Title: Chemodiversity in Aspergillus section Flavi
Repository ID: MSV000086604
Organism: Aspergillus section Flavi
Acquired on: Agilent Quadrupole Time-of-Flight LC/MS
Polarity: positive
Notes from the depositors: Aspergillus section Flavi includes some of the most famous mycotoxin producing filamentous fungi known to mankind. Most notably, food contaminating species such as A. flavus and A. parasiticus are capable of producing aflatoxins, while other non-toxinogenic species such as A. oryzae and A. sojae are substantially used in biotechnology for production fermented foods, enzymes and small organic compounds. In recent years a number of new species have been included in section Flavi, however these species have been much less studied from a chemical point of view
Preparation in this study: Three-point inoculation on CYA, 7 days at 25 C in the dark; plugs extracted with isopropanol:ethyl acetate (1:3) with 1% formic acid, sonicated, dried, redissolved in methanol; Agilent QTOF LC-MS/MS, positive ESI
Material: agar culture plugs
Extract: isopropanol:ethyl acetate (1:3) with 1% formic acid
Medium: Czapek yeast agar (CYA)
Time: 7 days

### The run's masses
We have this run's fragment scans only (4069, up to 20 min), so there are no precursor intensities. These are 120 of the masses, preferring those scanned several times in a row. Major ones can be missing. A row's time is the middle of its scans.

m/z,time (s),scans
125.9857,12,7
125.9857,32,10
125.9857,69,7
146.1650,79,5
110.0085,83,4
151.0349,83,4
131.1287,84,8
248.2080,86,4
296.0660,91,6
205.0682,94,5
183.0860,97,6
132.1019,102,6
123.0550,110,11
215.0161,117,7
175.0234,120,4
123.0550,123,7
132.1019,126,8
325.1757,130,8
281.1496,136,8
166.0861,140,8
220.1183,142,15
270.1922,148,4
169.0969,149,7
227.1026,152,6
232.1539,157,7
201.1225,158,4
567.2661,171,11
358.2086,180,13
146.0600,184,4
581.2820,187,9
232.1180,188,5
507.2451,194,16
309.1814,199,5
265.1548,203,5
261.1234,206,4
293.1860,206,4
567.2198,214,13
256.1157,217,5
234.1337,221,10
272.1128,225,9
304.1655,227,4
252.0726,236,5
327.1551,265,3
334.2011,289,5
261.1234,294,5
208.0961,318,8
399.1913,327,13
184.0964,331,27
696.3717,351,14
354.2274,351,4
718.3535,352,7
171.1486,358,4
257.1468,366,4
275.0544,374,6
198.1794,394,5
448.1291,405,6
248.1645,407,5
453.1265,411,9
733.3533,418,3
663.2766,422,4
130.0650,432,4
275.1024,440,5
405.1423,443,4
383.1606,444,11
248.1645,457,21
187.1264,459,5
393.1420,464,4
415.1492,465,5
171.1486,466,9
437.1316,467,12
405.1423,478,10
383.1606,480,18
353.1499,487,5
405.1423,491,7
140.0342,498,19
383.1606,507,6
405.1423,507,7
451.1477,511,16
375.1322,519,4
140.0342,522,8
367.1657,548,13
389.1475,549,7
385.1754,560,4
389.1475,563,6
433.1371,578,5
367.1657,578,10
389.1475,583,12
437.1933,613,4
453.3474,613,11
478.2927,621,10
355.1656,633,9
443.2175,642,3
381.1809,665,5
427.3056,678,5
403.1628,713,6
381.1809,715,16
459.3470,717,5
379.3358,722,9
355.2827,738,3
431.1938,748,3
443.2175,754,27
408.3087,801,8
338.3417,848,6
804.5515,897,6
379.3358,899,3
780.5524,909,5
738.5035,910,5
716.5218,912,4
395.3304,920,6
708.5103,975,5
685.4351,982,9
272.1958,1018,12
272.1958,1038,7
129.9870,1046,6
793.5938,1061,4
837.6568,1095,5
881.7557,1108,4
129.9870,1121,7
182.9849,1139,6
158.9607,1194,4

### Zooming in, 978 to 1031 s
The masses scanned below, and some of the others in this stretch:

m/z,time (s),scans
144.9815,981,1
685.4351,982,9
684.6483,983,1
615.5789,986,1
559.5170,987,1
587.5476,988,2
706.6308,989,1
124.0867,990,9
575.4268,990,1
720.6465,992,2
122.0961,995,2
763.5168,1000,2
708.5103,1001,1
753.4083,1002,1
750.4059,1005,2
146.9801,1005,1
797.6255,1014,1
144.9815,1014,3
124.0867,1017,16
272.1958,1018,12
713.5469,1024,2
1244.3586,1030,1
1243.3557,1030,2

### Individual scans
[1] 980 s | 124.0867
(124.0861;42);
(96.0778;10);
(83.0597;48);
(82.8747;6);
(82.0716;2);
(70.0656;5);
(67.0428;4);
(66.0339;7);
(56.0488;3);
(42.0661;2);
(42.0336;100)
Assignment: Ion formula C6H10N3+; adduct and structure open.
Assigned peaks:
124.0861 C6H10N3+ (precursor)
83.0597 C4H7N2+ (loss of C2H3N)
70.0656 C4H8N+ (loss of C2H2N2)
66.0339 C4H4N+ (loss of C2H6N2)
42.0336 C2H4N+ (loss of C4H6N2)

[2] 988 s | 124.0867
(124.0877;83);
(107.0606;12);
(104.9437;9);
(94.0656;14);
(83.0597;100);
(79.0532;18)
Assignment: Ion formula C6H10N3+; adduct and structure open.
Assigned peaks:
124.0877 C6H10N3+ (precursor)
107.0606 C6H7N2+ (loss of NH3)
83.0597 C4H7N2+ (loss of C2H3N)

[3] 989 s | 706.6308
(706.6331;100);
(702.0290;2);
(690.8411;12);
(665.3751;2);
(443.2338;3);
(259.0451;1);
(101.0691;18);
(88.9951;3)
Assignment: Ion formula C42H85NNaO5+; adduct and structure open. This ion alone may not settle the call.

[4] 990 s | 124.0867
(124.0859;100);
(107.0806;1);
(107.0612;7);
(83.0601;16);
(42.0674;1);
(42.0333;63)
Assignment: Ion formula C6H10N3+; adduct and structure open.
Assigned peaks:
124.0859 C6H10N3+ (precursor)
83.0601 C4H7N2+ (loss of C2H3N)
42.0333 C2H4N+ (loss of C4H6N2)

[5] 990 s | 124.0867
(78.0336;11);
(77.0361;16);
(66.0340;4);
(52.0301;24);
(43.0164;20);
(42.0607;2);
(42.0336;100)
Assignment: C6H10N3+; most likely C6H9N3 as [M+H]+. No structure assigned.
Chance of each structure for C6H9N3 [M+H]+:
3,3'-Iminobispropanenitrile, N#CCCNCCC#N 0.16
2,4,6-trimethyl-1,3,5-triazine, Cc1nc(C)nc(C)n1 0.16
Cyanomethine, Cc1cc(N)nc(C)n1 0.07
something else 0.61
Assigned peaks:
78.0336 C5H4N+ (loss of CH6N2)
66.0340 C4H4N+ (loss of C2H6N2)
42.0336 C2H4N+ (loss of C4H6N2)

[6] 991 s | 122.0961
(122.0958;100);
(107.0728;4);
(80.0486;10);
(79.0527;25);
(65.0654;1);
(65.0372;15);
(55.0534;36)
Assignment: C8H12N+; most likely C8H11N as [M+H]+. No structure assigned. Likely class: Pyridines and derivatives.
Chance of each structure for C8H11N [M+H]+:
2,4,6-Trimethylpyridine, Cc1cc(C)nc(C)c1 0.23
2,3,6-trimethylpyridine, Cc1ccc(C)c(C)n1 0.05
something else 0.72
Assigned peaks:
122.0958 C8H12N+ (precursor)
107.0728 C7H9N+•
80.0486 C5H6N+ (loss of C3H6)
55.0534 C4H7+ (loss of C4H5N)

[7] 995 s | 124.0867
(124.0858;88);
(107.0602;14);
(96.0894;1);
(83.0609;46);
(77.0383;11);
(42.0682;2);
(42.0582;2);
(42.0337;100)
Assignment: Ion formula C6H10N3+; adduct and structure open.
Assigned peaks:
124.0858 C6H10N3+ (precursor)
107.0602 C6H7N2+ (loss of NH3)
83.0609 C4H7N2+ (loss of C2H3N)
42.0337 C2H4N+ (loss of C4H6N2)

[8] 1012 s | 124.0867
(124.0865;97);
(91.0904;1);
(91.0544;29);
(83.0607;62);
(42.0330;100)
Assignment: Ion formula C6H10N3+; adduct and structure open. Likely class: Organonitrogen compounds.
Assigned peaks:
124.0865 C6H10N3+ (precursor)
83.0607 C4H7N2+ (loss of C2H3N)
42.0330 C2H4N+ (loss of C4H6N2)

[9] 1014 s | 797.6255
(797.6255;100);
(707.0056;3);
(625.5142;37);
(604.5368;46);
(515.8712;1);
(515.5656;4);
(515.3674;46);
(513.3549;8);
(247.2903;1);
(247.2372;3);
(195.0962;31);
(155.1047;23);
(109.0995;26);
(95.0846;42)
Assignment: Best ion formula, uncertain: C48H86NaO7+.
Assigned peaks:
797.6255 C48H86NaO7+ (precursor)
515.3674 C30H52NaO5+
513.3549 C30H50NaO5+
155.1047 C7H16NaO2+
95.0846 C7H11+

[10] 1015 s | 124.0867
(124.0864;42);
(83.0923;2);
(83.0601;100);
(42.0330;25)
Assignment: Ion formula C6H10N3+; adduct and structure open.
Assigned peaks:
124.0864 C6H10N3+ (precursor)
83.0601 C4H7N2+ (loss of C2H3N)
42.0330 C2H4N+ (loss of C4H6N2)

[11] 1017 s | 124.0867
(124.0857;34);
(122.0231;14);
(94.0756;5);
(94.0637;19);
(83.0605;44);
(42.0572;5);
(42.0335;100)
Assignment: Ion formula C6H10N3+; adduct and structure open. Likely class: Organonitrogen compounds.
Assigned peaks:
124.0857 C6H10N3+ (precursor)
83.0605 C4H7N2+ (loss of C2H3N)
42.0335 C2H4N+ (loss of C4H6N2)

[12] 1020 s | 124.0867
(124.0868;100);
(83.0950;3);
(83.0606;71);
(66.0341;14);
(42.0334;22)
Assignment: Ion formula C6H10N3+; adduct and structure open. Likely class: Organonitrogen compounds.
Assigned peaks:
124.0868 C6H10N3+ (precursor)
83.0606 C4H7N2+ (loss of C2H3N)
66.0341 C4H4N+ (loss of C2H6N2)
42.0334 C2H4N+ (loss of C4H6N2)

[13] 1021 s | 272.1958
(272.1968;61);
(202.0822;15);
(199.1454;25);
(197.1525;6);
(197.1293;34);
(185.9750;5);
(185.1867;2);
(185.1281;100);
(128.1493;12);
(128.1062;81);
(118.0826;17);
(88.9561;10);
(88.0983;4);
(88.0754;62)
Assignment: Best ion formula, uncertain: C13H26N3O3+. A better scan would help confirm this.
Assigned peaks:
272.1968 C13H26N3O3+ (precursor)
197.1525 C12H21O2+ (loss of CH5N3O)
185.1281 C9H17N2O2+ (loss of C4H9NO)
128.1062 C7H14NO+
88.0754 C4H10NO+

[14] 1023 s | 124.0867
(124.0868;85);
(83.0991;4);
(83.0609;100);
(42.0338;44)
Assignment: Ion formula C6H10N3+; adduct and structure open.
Assigned peaks:
124.0868 C6H10N3+ (precursor)
83.0609 C4H7N2+ (loss of C2H3N)
42.0338 C2H4N+ (loss of C4H6N2)

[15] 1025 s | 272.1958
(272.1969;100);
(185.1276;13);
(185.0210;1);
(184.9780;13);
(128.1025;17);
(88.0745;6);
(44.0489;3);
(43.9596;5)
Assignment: Best ion formula, uncertain: C13H26N3O3+. A better scan would help confirm this.

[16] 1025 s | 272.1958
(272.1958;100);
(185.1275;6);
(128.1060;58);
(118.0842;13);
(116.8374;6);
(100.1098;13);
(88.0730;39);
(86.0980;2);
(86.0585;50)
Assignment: Best ion formula, uncertain: C13H26N3O3+. A better scan would help confirm this.

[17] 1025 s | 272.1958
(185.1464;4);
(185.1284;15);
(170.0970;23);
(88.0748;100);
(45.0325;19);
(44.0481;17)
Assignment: Best ion formula, uncertain: C13H26N3O3+. A better scan would help confirm this.
Assigned peaks:
185.1284 C9H17N2O2+ (loss of C4H9NO)
88.0748 C4H10NO+
45.0325 C2H5O+

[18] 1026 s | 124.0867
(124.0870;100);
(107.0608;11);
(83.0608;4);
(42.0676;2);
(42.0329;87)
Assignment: C6H10N3+; most likely C6H9N3 as [M+H]+. No structure assigned. A better scan would help confirm this.
Chance of each structure for C6H9N3 [M+H]+:
benzene-1,3,5-triamine, Nc1cc(N)cc(N)c1 0.33
benzene-1,2,4-triamine, Nc1ccc(N)c(N)c1 0.16
benzene-1,2,3-triamine, Nc1cccc(N)c1N 0.03
something else 0.48
Assigned peaks:
124.0870 C6H10N3+ (precursor)
107.0608 C6H7N2+ (loss of NH3)
83.0608 C4H7N2+ (loss of C2H3N)
42.0329 C2H4N+ (loss of C4H6N2)

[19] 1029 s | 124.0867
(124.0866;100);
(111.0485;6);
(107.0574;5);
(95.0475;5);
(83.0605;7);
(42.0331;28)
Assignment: Ion formula C6H10N3+; adduct and structure open. Likely class: Organonitrogen compounds.
Assigned peaks:
124.0866 C6H10N3+ (precursor)
95.0475 C4H5N3+•
83.0605 C4H7N2+ (loss of C2H3N)
42.0331 C2H4N+ (loss of C4H6N2)

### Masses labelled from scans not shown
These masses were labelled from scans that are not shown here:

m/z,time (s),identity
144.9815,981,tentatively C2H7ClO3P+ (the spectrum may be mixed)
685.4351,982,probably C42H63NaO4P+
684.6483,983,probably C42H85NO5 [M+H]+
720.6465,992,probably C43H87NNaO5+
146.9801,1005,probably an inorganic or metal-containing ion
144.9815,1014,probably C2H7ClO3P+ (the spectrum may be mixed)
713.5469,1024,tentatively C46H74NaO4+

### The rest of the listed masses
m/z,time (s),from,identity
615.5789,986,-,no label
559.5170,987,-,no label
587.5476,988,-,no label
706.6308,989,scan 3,probably C42H85NNaO5+
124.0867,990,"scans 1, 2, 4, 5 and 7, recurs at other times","probably C6H9N3 [M+H]+ (perhaps background, or a peak's tail)"
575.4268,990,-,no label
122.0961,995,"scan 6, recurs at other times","probably C8H11N [M+H]+ (perhaps background, or a peak's tail)"
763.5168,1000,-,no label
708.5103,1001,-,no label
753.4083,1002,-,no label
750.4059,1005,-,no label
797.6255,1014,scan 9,tentatively C48H86NaO7+
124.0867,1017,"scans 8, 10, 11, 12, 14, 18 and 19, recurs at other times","probably C6H9N3 [M+H]+ (perhaps background, or a peak's tail)"
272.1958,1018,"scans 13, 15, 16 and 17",tentatively C13H26N3O3+
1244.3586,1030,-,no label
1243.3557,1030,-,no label